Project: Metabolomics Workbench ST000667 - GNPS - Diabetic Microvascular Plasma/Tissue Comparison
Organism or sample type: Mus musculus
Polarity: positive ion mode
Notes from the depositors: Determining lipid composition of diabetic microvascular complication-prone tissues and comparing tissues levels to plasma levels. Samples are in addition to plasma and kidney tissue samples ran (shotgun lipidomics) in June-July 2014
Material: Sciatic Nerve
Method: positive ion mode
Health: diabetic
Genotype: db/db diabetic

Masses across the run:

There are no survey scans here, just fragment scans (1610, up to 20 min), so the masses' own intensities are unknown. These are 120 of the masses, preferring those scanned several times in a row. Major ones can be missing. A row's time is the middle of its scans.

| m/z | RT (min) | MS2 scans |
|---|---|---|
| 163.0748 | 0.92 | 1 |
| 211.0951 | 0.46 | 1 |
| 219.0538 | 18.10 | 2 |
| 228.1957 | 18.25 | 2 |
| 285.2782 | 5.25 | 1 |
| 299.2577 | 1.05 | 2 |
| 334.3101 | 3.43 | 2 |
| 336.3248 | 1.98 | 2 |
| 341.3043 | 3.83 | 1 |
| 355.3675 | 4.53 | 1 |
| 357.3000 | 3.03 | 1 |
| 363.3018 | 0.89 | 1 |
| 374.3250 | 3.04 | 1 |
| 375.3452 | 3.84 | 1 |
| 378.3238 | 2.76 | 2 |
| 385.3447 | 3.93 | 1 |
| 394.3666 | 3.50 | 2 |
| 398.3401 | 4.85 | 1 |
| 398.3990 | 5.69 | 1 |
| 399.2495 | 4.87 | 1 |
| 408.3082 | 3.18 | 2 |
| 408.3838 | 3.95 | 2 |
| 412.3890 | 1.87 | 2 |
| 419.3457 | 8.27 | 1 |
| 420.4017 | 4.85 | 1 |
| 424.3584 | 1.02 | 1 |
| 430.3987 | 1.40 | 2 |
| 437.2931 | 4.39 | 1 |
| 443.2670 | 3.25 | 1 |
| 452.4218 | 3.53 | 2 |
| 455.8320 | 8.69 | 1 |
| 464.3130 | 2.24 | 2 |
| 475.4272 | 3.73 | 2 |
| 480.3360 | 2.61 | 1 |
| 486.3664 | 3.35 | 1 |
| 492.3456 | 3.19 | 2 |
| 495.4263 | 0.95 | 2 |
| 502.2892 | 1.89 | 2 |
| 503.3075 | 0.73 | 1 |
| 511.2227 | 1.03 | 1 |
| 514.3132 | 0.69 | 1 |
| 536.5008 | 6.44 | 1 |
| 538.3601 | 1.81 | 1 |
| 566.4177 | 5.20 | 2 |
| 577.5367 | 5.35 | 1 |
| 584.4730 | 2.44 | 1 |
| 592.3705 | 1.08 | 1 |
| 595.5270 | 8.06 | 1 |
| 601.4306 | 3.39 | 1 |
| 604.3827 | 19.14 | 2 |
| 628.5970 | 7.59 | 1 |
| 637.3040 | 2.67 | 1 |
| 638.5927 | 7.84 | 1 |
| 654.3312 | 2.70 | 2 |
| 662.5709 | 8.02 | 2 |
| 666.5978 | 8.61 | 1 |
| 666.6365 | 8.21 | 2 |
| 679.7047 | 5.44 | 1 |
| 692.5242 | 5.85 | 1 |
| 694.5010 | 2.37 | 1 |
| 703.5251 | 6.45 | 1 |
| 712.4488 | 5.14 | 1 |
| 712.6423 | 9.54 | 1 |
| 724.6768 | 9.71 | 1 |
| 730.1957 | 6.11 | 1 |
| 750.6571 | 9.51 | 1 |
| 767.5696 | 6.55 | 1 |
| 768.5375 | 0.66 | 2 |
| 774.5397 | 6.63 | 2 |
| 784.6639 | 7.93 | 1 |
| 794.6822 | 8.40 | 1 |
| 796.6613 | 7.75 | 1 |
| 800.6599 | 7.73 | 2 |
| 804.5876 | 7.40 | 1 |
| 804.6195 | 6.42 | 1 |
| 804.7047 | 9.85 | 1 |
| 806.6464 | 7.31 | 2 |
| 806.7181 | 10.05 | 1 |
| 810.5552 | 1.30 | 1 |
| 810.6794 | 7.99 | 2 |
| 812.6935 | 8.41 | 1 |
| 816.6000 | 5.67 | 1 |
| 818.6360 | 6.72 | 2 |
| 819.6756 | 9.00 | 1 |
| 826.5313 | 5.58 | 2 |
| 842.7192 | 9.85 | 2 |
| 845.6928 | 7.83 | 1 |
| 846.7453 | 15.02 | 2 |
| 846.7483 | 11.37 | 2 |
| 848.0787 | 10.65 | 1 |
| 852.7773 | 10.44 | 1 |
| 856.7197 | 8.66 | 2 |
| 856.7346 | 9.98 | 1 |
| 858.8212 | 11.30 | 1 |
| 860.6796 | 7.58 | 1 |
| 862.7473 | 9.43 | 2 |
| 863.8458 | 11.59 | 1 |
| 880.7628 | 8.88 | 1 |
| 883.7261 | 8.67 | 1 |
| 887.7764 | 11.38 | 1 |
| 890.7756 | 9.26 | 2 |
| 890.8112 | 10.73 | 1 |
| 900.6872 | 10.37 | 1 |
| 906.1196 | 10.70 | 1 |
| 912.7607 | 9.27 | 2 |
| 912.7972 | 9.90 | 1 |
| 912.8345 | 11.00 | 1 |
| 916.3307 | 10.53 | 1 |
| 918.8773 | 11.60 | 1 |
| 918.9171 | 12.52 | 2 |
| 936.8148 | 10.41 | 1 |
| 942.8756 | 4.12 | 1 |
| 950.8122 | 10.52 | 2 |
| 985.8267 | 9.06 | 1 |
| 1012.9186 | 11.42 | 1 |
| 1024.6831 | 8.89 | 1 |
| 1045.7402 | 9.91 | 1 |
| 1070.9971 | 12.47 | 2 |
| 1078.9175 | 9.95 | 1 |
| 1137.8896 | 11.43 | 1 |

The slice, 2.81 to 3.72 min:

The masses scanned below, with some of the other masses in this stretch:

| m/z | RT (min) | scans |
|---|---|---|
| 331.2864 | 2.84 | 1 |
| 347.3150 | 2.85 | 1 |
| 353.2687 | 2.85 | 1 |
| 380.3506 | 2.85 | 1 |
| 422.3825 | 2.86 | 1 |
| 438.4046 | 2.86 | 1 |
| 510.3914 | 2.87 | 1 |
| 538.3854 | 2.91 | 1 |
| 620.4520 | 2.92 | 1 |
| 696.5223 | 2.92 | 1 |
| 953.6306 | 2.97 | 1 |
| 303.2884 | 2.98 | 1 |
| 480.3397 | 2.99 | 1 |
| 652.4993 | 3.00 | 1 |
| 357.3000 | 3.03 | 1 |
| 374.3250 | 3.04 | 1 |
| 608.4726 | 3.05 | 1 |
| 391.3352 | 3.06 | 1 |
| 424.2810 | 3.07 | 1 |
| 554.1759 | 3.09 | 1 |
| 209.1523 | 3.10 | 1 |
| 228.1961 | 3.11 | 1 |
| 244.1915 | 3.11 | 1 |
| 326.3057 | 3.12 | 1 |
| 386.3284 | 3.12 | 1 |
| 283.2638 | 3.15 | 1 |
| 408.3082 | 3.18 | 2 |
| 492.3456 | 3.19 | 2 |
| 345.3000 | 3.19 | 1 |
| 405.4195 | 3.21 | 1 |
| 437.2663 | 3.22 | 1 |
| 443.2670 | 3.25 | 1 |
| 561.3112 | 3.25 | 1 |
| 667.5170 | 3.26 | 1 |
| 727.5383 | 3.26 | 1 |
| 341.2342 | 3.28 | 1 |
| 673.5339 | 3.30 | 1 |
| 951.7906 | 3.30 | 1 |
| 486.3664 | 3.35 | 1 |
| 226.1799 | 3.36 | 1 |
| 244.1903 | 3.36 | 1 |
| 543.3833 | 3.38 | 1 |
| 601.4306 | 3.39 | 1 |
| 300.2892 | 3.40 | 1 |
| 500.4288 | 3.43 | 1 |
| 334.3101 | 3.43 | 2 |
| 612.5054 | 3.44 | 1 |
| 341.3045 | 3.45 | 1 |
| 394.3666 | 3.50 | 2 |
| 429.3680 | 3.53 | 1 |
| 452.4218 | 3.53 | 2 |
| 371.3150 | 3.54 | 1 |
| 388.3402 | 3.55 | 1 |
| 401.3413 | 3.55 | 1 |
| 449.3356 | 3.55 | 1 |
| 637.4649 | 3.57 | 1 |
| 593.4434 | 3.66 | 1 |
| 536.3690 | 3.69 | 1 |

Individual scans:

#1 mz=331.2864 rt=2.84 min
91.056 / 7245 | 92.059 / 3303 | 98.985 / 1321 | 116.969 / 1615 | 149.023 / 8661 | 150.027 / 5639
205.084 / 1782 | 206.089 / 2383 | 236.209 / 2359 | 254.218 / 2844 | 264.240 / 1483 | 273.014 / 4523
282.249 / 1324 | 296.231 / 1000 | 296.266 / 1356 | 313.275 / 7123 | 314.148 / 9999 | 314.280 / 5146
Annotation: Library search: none. No confident formula. By mass alone: 91.056 C7H7+.

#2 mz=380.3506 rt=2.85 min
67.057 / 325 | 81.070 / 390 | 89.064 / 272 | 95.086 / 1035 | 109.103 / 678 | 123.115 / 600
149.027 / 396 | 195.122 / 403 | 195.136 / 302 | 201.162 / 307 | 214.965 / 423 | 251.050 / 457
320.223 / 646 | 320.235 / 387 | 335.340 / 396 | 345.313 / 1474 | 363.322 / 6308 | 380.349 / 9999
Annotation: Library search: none. No confident formula. By mass alone: 95.086 C7H11+, 81.070 C6H9+.

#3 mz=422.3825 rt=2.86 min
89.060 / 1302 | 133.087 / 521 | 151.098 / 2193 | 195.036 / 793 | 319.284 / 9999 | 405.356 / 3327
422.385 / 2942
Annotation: Likely formula C23H48O5 ([M+NH4]+, ion C23H52NO5+).
Annotated peaks: 422.385 C23H52NO5+ precursor; 405.356 C23H49O5+ (NH3 lost); 319.284 C18H39O4+; 151.098 C6H15O4+

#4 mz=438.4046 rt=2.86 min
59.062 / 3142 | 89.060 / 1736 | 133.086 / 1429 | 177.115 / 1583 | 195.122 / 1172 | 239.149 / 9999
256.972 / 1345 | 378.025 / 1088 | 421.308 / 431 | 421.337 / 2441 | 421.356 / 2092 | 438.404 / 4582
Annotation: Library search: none. No confident formula. By mass alone: 89.060 C4H9O2+, 59.062 C2H7N2+.

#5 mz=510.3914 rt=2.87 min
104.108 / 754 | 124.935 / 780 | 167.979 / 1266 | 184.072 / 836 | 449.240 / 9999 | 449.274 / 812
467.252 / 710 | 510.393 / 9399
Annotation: Composition C26H57NO6P+; not identified further.

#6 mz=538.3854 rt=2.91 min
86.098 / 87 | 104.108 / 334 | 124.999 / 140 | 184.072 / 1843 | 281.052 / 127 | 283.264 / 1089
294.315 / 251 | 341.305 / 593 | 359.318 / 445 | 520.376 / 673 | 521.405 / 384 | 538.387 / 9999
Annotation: Lipid: LPC 19:0 (C27H56NO7P, [M+H]+). The spectrum gives chain length, not branching or attachment site.
Annotated peaks: 538.387 C27H57NO7P+ precursor; 520.376 C27H55NO6P+ (H2O lost); 359.318 C21H43O4+; 341.305 C21H41O3+; 294.315 C20H40N+; 283.264 C18H35O2+; 184.072 C5H15NO4P+; 124.999 C2H6O4P+; 104.108 C5H14NO+; 86.098 C5H12N+

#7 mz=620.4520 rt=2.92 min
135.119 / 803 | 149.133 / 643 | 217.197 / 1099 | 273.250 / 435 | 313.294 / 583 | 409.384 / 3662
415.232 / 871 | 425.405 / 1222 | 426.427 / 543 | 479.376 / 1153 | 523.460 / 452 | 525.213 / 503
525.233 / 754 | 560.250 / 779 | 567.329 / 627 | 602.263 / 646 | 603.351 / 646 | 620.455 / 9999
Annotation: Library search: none. No confident formula. By mass alone: 149.133 C11H17+.

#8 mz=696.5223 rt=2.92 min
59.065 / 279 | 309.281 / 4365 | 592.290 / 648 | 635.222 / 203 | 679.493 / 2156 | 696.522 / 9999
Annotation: Tentatively CCCCCCCCC=CCCCCCCCC(=O)OCCOCCOCCOCCOCCOCCOCCOCCOCCO or a related isomer (C36H70O11, [M+NH4]+).
Annotated peaks: 696.522 C36H74NO11+ precursor; 309.281 C20H37O2+

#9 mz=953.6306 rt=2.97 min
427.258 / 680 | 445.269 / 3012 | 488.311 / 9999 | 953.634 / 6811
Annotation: Tentative composition C46H96N2NaO12P2+. Another ion of the same compound would help confirm this.

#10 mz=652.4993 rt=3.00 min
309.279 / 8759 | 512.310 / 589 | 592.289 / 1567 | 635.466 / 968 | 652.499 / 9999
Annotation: Likely formula C34H66O10 ([M+NH4]+, ion C34H70NO10+).
Annotated peaks: 652.499 C34H70NO10+ precursor; 309.279 C20H37O2+
Ranked candidates for C34H66O10 [M+NH4]+: 0.46 CCCCCCCCC=CCCCCCCCC(=O)OCCOCCOCCOCCOCCOCCOCCOCCO; 0.54 something else

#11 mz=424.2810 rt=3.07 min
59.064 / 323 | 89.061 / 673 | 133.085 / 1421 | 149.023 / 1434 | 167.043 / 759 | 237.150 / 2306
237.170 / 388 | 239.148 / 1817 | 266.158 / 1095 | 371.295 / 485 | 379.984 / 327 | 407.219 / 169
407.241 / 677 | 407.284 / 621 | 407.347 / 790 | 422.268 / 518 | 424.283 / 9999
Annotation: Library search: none. Ranked ion formulas (unconfirmed): C20H43NO6P+, score 0.24. By mass alone: 89.061 C4H9O2+.

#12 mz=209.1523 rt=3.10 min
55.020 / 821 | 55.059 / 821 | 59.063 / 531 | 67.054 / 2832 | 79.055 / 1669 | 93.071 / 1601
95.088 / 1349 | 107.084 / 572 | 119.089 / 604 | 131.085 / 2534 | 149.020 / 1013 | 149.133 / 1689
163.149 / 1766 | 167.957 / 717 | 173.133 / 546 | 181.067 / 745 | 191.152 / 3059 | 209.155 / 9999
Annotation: Composition C13H21O2+; not identified further.
Annotated peaks: 209.155 C13H21O2+ precursor; 173.133 C13H17+ (2 H2O lost); 163.149 C12H19+ (CH2O2 lost); 149.133 C11H17+ (C2H4O2 lost); 131.085 C10H11+; 93.071 C7H9+; 79.055 C6H7+; 67.054 C5H7+

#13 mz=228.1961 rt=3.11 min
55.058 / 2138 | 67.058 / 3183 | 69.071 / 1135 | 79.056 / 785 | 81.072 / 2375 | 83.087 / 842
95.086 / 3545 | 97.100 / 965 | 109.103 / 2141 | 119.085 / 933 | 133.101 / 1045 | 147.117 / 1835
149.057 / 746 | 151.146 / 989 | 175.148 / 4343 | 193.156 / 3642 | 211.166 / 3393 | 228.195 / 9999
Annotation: Composition C13H26NO2+; not identified further. This scan alone may not settle the call.

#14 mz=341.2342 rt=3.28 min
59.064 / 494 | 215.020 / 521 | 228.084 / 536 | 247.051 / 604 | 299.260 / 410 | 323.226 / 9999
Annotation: Likely calcium adduct ion: CaC18H37O3+.

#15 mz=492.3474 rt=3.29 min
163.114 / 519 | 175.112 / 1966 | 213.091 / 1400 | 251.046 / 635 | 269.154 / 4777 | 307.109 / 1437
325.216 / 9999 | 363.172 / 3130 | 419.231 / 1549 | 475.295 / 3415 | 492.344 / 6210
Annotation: Tentative composition C32H46NO3+.
Annotated peaks: 492.344 C32H46NO3+ precursor; 325.216 C22H29O2+; 269.154 C18H21O2+; 213.091 C14H13O2+; 175.112 C12H15O+
Ranked candidates for C32H42O3 [M+NH4]+: 0.13 1-[1,1-bis(4-butoxyphenyl)ethyl]-4-butoxybenzene, CCCCOc1ccc(C(C)(c2ccc(OCCCC)cc2)c2ccc(OCCCC)cc2)cc1; 0.87 something else

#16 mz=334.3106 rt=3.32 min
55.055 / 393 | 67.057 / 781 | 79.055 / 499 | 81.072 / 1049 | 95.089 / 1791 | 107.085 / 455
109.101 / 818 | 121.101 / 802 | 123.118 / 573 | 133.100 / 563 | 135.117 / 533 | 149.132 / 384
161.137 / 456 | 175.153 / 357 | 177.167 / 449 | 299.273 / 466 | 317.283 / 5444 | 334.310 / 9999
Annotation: Composition C22H40NO+; not identified further.
Annotated peaks: 334.310 C22H40NO+ precursor; 317.283 C22H37O+ (NH3 lost); 299.273 C22H35+ (H2O + NH3 lost); 149.132 C11H17+; 135.117 C10H15+; 133.100 C10H13+; 123.118 C9H15+; 121.101 C9H13+; 109.101 C8H13+; 107.085 C8H11+; 79.055 C6H7+; 55.055 C4H7+

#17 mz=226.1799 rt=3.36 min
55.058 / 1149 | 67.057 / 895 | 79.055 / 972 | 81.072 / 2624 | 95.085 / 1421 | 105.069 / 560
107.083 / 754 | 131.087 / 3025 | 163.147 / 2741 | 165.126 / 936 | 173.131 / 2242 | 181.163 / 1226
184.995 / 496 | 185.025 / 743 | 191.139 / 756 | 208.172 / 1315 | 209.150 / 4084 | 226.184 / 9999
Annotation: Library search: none. No confident formula. By mass alone: 95.085 C7H11+, 79.055 C6H7+.

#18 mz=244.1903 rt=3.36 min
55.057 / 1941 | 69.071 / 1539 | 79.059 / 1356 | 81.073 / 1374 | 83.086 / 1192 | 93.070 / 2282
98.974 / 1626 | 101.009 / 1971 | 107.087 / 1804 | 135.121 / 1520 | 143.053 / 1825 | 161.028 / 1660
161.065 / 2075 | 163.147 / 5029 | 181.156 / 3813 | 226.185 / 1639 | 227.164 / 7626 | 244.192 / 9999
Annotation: Composition C13H26NO3+; not identified further. This scan alone may not settle the call.

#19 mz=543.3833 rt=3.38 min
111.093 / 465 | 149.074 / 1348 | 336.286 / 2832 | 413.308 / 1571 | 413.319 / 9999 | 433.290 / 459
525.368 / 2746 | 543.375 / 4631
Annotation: Likely formula C29H54N2O5S ([M+H]+, ion C29H55N2O5S+). Class: Fatty Acyls.
Annotated peaks: 149.074 C5H13N2OS+
Ranked candidates for C29H54N2O5S [M+H]+: 0.17 CCCCCCCCC=CCCCCCCCC(=O)SCCNC(=O)CCNC(=O)C(O)C(C)(C)CO (in silico); 0.83 something else

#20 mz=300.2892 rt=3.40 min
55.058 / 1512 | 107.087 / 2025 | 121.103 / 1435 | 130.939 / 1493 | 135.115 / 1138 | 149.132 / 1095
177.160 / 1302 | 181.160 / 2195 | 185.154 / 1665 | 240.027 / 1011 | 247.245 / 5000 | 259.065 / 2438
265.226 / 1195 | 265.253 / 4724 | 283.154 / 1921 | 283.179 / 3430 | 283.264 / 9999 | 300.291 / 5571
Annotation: Composition C18H38NO2+; not identified further. This scan alone may not settle the call.

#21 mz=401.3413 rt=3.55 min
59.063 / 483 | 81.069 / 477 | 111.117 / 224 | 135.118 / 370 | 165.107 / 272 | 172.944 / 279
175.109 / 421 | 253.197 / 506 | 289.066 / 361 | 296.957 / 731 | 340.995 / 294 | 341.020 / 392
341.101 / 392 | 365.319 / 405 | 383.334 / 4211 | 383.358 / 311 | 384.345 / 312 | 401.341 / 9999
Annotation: Likely formula C27H44O2 ([M+H]+, ion C27H45O2+). Class: Steroids and steroid derivatives.
Annotated peaks: 401.341 C27H45O2+ precursor; 383.334 C27H43O+ (H2O lost); 365.319 C27H41+ (2 H2O lost); 135.118 C10H15+; 111.117 C8H15+; 81.069 C6H9+
Ranked candidates for C27H44O2 [M+H]+: 0.27 alfacalcidol, C=C1C(=CC=C2CCCC3(C)C2CCC3C(C)CCCC(C)C)CC(O)CC1O; 0.07 Cholesta-5,7-diene-1,3-diol, CC(C)CCCC(C)C1CCC2C3=CC=C4CC(O)CC(O)C4(C)C3CCC21C; 0.05 cholesta-5,7-dien-3beta,25-diol, CC(CCCC(C)(C)O)C1CCC2C3=CC=C4CC(O)CCC4(C)C3CCC21C; 0.61 something else

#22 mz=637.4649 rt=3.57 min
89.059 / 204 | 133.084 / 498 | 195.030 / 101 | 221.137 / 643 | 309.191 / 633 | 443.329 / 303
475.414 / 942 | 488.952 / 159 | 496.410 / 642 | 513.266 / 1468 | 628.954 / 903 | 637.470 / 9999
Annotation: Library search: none. No confident formula. Precursor loses C6H10O5 to 475.414. By mass alone: 89.059 C4H9O2+.

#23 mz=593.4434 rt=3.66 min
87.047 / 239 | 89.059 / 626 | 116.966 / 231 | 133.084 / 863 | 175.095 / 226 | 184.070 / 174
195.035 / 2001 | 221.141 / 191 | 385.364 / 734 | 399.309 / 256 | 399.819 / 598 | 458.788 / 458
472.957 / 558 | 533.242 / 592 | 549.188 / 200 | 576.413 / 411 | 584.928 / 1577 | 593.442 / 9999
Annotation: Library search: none. No confident formula. By mass alone: 89.059 C4H9O2+.

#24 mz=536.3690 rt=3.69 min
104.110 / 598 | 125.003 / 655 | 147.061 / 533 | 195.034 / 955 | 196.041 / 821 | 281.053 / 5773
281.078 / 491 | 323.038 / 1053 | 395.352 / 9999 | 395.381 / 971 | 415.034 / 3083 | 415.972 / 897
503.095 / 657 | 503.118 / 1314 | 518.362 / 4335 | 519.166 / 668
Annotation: LPE 22:1, C27H54NO7P, [M+H]+; lysophosphatidylethanolamine by its class-specific fragments.
Annotated peaks: 518.362 C27H53NO6P+ (H2O lost); 395.352 C25H47O3+; 281.078 C10H18O7P+

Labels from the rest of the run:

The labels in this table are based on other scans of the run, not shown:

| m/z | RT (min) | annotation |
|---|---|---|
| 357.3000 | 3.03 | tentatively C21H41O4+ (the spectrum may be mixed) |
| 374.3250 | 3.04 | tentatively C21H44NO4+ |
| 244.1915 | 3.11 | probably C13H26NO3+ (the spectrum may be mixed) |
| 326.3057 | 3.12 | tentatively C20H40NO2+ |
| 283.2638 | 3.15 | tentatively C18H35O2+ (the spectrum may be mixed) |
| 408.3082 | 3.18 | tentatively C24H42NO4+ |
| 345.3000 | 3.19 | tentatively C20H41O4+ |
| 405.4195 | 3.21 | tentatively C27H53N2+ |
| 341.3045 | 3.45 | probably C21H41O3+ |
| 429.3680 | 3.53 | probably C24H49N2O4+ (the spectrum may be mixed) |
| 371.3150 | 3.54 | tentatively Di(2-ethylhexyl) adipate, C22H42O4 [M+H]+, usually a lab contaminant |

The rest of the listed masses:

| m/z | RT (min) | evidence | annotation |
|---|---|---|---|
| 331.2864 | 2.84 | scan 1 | unknown |
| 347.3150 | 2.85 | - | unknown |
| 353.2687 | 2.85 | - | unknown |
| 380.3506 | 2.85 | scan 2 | unknown |
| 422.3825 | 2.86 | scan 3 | probably C23H48O5 [M+NH4]+ |
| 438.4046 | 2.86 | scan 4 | unknown |
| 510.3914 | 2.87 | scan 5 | probably C26H57NO6P+ |
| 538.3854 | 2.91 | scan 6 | LPC 19:0, C27H56NO7P [M+H]+ |
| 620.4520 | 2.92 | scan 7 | unknown |
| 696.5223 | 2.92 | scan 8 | tentatively CCCCCCCCC=CCCCCCCCC(=O)OCCOCCOCCOCCOCCOCCOCCOCCOCCO or an isomer, C36H70O11 [M+NH4]+, usually a lab contaminant |
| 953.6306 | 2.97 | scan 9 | tentatively C46H96N2NaO12P2+ |
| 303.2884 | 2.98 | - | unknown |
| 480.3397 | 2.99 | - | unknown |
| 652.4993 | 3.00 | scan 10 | probably C34H66O10 [M+NH4]+ |
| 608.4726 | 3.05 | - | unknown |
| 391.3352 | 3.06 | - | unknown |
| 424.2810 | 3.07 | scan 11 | unknown |
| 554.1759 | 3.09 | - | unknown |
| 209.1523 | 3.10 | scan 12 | C13H21O2+ |
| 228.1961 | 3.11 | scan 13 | probably C13H26NO2+ |
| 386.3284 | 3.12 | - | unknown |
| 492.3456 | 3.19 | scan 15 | tentatively C32H46NO3+ |
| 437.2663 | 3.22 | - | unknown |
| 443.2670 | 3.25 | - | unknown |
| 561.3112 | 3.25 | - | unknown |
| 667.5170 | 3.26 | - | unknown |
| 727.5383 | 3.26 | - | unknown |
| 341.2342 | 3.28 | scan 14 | probably a calcium adduct ion |
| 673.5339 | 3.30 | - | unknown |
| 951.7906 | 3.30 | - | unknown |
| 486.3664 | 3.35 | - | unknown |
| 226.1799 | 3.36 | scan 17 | unknown |
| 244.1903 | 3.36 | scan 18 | probably C13H26NO3+ |
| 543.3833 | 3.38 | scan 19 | probably C29H54N2O5S [M+H]+ |
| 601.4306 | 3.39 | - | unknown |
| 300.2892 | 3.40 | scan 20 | probably C18H38NO2+ |
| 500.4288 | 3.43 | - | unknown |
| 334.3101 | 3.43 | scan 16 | C22H40NO+ |
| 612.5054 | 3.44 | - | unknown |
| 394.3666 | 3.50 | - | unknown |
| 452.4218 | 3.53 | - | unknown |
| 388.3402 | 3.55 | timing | probably [M+NH4]+ of the molecule that gives 371.3150 (tentatively Di(2-ethylhexyl) adipate), usually a lab contaminant |
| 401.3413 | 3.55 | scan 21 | probably C27H44O2 [M+H]+ |
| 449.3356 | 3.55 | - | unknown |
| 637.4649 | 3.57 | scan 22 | unknown |
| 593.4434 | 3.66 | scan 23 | unknown |
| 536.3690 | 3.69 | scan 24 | LPE 22:1, C27H54NO7P [M+H]+ |

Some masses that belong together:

- At 3.54 min, 2 masses probably come from one molecule, tentatively Di(2-ethylhexyl) adipate (C22H42O4), usually a lab contaminant: 371.3150 [M+H]+ and 388.3402 [M+NH4]+.